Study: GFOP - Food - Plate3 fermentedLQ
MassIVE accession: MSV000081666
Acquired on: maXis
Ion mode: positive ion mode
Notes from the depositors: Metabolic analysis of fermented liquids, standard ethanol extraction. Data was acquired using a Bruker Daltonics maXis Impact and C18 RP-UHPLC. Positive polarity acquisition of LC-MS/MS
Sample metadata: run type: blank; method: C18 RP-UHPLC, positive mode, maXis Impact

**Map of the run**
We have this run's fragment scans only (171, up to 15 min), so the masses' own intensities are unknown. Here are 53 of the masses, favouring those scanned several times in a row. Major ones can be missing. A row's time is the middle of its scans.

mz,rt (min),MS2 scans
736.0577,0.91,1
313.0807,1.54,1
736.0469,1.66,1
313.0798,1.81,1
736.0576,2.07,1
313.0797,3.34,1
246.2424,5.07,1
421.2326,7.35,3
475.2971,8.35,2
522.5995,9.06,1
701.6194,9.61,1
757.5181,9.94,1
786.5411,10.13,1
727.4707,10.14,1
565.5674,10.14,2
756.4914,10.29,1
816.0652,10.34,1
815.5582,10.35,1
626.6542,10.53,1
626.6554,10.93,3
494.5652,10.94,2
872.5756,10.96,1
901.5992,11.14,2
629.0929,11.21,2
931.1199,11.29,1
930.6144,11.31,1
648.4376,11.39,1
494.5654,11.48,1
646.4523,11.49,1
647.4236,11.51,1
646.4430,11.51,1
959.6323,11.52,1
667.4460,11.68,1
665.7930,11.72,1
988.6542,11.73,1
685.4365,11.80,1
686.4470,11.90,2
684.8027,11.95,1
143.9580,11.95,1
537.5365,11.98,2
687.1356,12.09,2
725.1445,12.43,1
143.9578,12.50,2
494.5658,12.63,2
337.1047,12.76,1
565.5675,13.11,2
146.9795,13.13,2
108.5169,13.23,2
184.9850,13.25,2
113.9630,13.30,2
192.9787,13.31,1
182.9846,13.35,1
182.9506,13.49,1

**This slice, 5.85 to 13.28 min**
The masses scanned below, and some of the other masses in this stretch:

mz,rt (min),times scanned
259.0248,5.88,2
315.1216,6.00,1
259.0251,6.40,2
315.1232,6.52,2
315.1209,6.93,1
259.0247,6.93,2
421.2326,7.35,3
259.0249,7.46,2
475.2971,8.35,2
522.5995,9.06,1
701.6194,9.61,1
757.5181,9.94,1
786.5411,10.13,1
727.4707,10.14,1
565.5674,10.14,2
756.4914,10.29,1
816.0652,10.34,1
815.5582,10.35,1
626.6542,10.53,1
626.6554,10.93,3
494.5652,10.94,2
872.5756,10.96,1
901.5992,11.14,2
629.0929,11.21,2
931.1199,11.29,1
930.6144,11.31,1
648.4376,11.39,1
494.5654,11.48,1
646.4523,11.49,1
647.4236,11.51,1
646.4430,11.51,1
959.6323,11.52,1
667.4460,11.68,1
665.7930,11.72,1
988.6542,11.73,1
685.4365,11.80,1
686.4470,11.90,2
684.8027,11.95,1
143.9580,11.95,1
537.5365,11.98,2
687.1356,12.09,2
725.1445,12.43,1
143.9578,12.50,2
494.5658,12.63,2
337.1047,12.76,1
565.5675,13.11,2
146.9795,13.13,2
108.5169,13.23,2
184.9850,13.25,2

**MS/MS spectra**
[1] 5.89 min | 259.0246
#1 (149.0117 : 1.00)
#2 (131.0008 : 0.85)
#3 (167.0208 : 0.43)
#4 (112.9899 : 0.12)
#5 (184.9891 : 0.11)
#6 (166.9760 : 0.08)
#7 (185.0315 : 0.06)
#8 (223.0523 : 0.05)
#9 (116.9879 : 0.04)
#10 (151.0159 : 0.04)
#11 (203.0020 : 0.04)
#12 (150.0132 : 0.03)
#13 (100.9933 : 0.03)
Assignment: Likely metal adduct ion.

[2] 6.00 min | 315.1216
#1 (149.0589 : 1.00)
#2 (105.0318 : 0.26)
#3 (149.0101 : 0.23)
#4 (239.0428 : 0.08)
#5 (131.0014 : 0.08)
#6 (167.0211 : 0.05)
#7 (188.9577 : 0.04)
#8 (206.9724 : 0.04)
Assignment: Tentatively Diethylene glycol dibenzoate, O=C(OCCOCCOC(=O)c1ccccc1)c1ccccc1 (C18H18O5, [M+H]+).
Ranked candidates for C18H18O5 [M+H]+: Diethylene glycol dibenzoate, O=C(OCCOCCOC(=O)c1ccccc1)c1ccccc1: 0.69; other: 0.31
Peak assignments: m/z 149.0589 C9H9O2+

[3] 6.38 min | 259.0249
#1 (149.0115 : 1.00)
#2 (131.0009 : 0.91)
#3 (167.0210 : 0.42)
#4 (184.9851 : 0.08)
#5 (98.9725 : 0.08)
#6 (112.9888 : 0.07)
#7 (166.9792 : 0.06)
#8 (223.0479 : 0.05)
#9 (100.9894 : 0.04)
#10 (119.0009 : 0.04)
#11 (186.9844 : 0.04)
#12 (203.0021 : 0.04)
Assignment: Likely metal adduct ion.

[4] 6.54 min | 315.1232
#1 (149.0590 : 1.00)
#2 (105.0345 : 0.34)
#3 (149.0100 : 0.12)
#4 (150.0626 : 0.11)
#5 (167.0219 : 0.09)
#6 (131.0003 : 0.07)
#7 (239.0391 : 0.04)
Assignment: Tentatively Diethylene glycol dibenzoate, O=C(OCCOCCOC(=O)c1ccccc1)c1ccccc1 (C18H18O5, [M+H]+).
Ranked candidates for C18H18O5 [M+H]+: Diethylene glycol dibenzoate, O=C(OCCOCCOC(=O)c1ccccc1)c1ccccc1: 0.69; other: 0.31
Peak assignments: m/z 149.0590 C9H9O2+; m/z 105.0345 C7H5O+

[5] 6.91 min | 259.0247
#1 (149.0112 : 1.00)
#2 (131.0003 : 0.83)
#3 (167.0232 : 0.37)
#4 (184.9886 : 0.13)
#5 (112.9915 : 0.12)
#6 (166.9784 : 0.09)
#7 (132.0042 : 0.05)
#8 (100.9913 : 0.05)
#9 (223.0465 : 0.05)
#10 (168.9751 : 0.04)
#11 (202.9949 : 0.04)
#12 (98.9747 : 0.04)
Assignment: Likely metal adduct ion.

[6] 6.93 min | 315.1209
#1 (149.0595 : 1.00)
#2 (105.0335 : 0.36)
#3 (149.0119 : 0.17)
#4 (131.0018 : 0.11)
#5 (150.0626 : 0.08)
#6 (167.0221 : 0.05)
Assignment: Tentatively Diethylene glycol dibenzoate, O=C(OCCOCCOC(=O)c1ccccc1)c1ccccc1 (C18H18O5, [M+H]+).
Ranked candidates for C18H18O5 [M+H]+: Diethylene glycol dibenzoate, O=C(OCCOCCOC(=O)c1ccccc1)c1ccccc1: 0.69; other: 0.31
Peak assignments: m/z 149.0595 C9H9O2+; m/z 105.0335 C7H5O+

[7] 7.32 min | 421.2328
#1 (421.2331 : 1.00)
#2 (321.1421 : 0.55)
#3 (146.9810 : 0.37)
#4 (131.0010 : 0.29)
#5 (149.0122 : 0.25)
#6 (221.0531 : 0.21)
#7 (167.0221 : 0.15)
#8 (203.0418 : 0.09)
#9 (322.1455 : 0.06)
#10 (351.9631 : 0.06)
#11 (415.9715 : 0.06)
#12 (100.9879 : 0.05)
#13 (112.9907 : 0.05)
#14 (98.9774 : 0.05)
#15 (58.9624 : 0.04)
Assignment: [M+Na]+ of C18H39O7P, probably Tri(butoxyethyl)phosphate, CCCCOCCOP(=O)(OCCOCCCC)OCCOCCCC. Likely class: Organic phosphoric acids and derivatives.
Ranked candidates for C18H39O7P [M+Na]+: Tri(butoxyethyl)phosphate, CCCCOCCOP(=O)(OCCOCCCC)OCCOCCCC: 0.88; other: 0.12
Peak assignments: m/z 421.2331 C18H39NaO7P+ (precursor); m/z 321.1421 C12H27NaO6P+; m/z 146.9810 C2H5NaO4P+; m/z 100.9879 C3HO4+

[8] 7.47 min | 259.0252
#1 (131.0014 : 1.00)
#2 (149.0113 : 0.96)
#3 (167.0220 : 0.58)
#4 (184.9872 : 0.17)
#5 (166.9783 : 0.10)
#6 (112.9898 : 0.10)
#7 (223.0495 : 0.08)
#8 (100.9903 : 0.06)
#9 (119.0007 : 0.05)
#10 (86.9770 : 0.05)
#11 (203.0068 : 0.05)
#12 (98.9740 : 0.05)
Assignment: Likely metal adduct ion.

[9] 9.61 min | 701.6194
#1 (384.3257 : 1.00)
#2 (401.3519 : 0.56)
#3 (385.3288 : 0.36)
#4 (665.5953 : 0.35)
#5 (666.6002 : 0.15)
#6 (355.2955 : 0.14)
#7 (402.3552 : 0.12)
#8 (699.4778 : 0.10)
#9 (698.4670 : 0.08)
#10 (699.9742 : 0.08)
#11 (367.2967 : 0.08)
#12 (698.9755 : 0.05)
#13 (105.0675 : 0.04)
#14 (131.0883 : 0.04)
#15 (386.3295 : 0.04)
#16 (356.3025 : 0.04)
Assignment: Best ion formula, uncertain: C44H81N2O4+. Likely class: Fatty Acyls.
Ranked candidates for C44H80N2O4 [M+H]+: CCCCCCC(O)CCCCCCCCCCC(=O)NCc1cccc(CNC(=O)CCCCCCCCCCC(O)CCCCCC)c1: 0.28; CCCCCCC(O)CCCCCCCCCCC(=O)NCc1ccc(CNC(=O)CCCCCCCCCCC(O)CCCCCC)cc1: 0.17; CCCCCCCC(O)CCCCCCCCCC(=O)NCc1cccc(CNC(=O)CCCCCCCCCC(O)CCCCCCC)c1: 0.03; other: 0.52
Peak assignments: m/z 665.5953 C44H77N2O2+; m/z 401.3519 C26H45N2O+; m/z 384.3257 C26H42NO+; m/z 367.2967 C21H39N2O3+; m/z 355.2955 C20H39N2O3+

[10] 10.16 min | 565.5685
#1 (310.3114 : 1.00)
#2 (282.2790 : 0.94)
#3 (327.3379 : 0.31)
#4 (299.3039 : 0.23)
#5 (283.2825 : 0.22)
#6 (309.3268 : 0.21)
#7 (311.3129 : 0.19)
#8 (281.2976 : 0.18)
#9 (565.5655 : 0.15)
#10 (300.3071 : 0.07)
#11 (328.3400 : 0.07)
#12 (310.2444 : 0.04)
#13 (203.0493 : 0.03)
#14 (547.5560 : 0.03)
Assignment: Tentatively N-[2-(hexadecanoylamino)ethyl]octadecanamide, CCCCCCCCCCCCCCCCCC(=O)NCCNC(=O)CCCCCCCCCCCCCCC or a related isomer (C36H72N2O2, [M+H]+). Likely class: Fatty Acyls.
Ranked candidates for C36H72N2O2 [M+H]+: N-[2-(hexadecanoylamino)ethyl]octadecanamide, CCCCCCCCCCCCCCCCCC(=O)NCCNC(=O)CCCCCCCCCCCCCCC: 0.43; other: 0.57
Peak assignments: m/z 565.5655 C36H73N2O2+ (precursor); m/z 327.3379 C20H43N2O+; m/z 310.3114 C20H40NO+; m/z 309.3268 C20H41N2+; m/z 299.3039 C18H39N2O+; m/z 282.2790 C18H36NO+; m/z 281.2976 C18H37N2+

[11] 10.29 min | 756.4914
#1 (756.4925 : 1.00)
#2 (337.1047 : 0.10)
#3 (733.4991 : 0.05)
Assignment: Best ion formula, uncertain: C40H70NO12+. This scan alone may not settle the call.
Peak assignments: m/z 756.4925 C40H70NO12+ (precursor); m/z 337.1047 C20H17O5+

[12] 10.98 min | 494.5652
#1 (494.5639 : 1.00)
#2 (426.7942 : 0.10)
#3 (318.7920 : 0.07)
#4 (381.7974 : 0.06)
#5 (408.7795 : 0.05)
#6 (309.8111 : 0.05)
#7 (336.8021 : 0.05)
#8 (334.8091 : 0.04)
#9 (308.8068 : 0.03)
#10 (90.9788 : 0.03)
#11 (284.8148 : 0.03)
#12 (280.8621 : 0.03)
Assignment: Likely inorganic or metal-containing ion.

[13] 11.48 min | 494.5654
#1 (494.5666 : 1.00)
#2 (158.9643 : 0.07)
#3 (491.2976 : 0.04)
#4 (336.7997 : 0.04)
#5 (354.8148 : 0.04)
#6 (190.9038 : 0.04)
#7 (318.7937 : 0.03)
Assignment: Likely inorganic or metal-containing ion. This scan alone may not settle the call.

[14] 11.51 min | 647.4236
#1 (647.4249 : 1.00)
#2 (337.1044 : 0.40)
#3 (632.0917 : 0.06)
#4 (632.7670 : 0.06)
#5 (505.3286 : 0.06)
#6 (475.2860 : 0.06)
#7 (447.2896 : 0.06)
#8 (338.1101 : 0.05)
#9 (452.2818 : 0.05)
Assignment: Tentative formulas, best first: C41H60O4P+ 0.08. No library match.

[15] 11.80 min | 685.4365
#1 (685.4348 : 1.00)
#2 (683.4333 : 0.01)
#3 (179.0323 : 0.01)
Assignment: Composition C42H63NaO4P+; not identified further. This ion alone may not settle the call.

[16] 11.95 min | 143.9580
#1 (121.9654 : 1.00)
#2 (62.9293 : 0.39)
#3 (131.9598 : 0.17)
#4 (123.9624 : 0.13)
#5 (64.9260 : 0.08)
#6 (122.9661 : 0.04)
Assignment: Likely inorganic or metal-containing ion.

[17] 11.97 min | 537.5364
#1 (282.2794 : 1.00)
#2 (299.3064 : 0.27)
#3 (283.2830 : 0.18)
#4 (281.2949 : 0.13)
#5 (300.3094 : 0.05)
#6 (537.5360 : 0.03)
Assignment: Tentatively N-[2-(hexadecanoylamino)ethyl]hexadecanamide, CCCCCCCCCCCCCCCC(=O)NCCNC(=O)CCCCCCCCCCCCCCC or a related isomer (C34H68N2O2, [M+H]+). Likely class: Fatty Acyls.
Peak assignments: m/z 537.5360 C34H69N2O2+ (precursor); m/z 299.3064 C18H39N2O+; m/z 282.2794 C18H36NO+; m/z 281.2949 C18H37N2+

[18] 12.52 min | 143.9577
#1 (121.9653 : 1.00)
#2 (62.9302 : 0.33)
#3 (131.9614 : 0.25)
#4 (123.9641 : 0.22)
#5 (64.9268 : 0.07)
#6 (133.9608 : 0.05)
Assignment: Likely inorganic or metal-containing ion.

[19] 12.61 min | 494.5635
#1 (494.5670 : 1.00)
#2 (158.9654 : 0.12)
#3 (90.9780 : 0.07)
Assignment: Best ion formula, uncertain: C34H72N+. This scan alone may not settle the call.

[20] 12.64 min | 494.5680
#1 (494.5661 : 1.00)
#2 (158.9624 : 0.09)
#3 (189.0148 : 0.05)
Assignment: Composition C34H72N+; not identified further. This scan alone may not settle the call.

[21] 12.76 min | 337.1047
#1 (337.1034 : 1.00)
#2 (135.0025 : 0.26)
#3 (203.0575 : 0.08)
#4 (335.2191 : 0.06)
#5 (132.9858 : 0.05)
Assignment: Best ion formula, uncertain: C18H18NaO5+. This scan alone may not settle the call.

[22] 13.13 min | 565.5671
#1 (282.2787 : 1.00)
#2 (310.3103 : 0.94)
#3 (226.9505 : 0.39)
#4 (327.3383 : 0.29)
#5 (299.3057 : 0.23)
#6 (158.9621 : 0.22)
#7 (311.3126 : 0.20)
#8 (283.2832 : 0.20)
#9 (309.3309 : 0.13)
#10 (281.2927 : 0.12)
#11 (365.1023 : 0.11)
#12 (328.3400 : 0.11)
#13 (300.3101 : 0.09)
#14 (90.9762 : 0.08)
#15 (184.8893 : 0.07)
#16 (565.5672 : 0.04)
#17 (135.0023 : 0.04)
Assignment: Tentatively N-[2-(hexadecanoylamino)ethyl]octadecanamide, CCCCCCCCCCCCCCCCCC(=O)NCCNC(=O)CCCCCCCCCCCCCCC or a related isomer (C36H72N2O2, [M+H]+). This scan alone may not settle the call.
Peak assignments: m/z 565.5672 C36H73N2O2+ (precursor); m/z 327.3383 C20H43N2O+; m/z 310.3103 C20H40NO+; m/z 299.3057 C18H39N2O+; m/z 282.2787 C18H36NO+

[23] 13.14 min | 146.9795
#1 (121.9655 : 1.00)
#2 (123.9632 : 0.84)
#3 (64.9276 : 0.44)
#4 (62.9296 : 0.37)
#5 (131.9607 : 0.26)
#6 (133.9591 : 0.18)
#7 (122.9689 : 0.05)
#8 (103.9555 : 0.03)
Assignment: Likely inorganic or metal-containing ion.

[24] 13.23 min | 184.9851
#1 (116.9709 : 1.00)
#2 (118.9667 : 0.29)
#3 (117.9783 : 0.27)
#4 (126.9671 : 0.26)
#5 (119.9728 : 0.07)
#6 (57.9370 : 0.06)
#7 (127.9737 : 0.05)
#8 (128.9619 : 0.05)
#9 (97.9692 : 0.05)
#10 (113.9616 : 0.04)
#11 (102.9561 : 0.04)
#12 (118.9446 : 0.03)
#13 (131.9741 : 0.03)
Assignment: Likely inorganic or metal-containing ion.

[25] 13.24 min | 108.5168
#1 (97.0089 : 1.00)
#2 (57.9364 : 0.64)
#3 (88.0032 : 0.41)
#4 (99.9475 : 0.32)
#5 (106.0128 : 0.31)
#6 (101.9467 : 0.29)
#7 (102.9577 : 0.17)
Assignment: Likely inorganic or metal-containing ion. This scan alone may not settle the call.

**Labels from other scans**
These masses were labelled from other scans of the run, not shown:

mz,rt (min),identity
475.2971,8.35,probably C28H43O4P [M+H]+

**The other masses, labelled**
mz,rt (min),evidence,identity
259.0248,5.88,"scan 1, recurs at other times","probably a metal adduct ion (perhaps background, or a peak's tail)"
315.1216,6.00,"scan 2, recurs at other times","tentatively Diethylene glycol dibenzoate, C18H18O5 [M+H]+, usually a lab contaminant (perhaps background, or a peak's tail)"
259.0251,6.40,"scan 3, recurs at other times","probably a metal adduct ion (perhaps background, or a peak's tail)"
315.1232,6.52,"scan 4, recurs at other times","tentatively Diethylene glycol dibenzoate, C18H18O5 [M+H]+, usually a lab contaminant (perhaps background, or a peak's tail)"
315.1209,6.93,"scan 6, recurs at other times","tentatively Diethylene glycol dibenzoate, C18H18O5 [M+H]+, usually a lab contaminant (perhaps background, or a peak's tail)"
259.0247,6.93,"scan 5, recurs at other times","probably a metal adduct ion (perhaps background, or a peak's tail)"
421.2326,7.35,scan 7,"likely Tri(butoxyethyl)phosphate, C18H39O7P [M+Na]+, usually a lab contaminant"
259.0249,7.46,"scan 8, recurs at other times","probably a metal adduct ion (perhaps background, or a peak's tail)"
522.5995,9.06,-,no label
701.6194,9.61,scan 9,tentatively C44H81N2O4+
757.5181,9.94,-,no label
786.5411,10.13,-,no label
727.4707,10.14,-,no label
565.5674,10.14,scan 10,"tentatively N-[2-(hexadecanoylamino)ethyl]octadecanamide or an isomer, C36H72N2O2 [M+H]+, usually a lab contaminant"
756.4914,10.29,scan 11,tentatively C40H70NO12+
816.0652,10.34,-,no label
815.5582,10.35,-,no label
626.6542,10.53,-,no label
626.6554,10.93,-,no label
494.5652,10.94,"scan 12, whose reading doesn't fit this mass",no label
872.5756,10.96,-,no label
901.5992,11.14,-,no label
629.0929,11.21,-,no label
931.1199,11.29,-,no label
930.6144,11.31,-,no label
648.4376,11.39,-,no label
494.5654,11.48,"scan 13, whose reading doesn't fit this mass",no label
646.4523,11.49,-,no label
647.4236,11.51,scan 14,no label
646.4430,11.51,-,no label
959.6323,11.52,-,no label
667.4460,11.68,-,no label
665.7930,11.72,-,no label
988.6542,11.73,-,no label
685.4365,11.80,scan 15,probably C42H63NaO4P+
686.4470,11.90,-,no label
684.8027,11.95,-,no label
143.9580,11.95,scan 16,probably an inorganic or metal-containing ion
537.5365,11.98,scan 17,"tentatively N-[2-(hexadecanoylamino)ethyl]hexadecanamide or an isomer, C34H68N2O2 [M+H]+, usually a lab contaminant"
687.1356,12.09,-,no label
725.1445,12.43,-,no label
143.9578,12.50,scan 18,probably an inorganic or metal-containing ion
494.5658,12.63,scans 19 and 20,tentatively C34H72N+
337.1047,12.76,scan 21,tentatively C18H18NaO5+
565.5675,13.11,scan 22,"tentatively N-[2-(hexadecanoylamino)ethyl]octadecanamide or an isomer, C36H72N2O2 [M+H]+, usually a lab contaminant"
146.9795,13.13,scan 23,probably an inorganic or metal-containing ion
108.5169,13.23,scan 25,probably an inorganic or metal-containing ion
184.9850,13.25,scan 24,probably an inorganic or metal-containing ion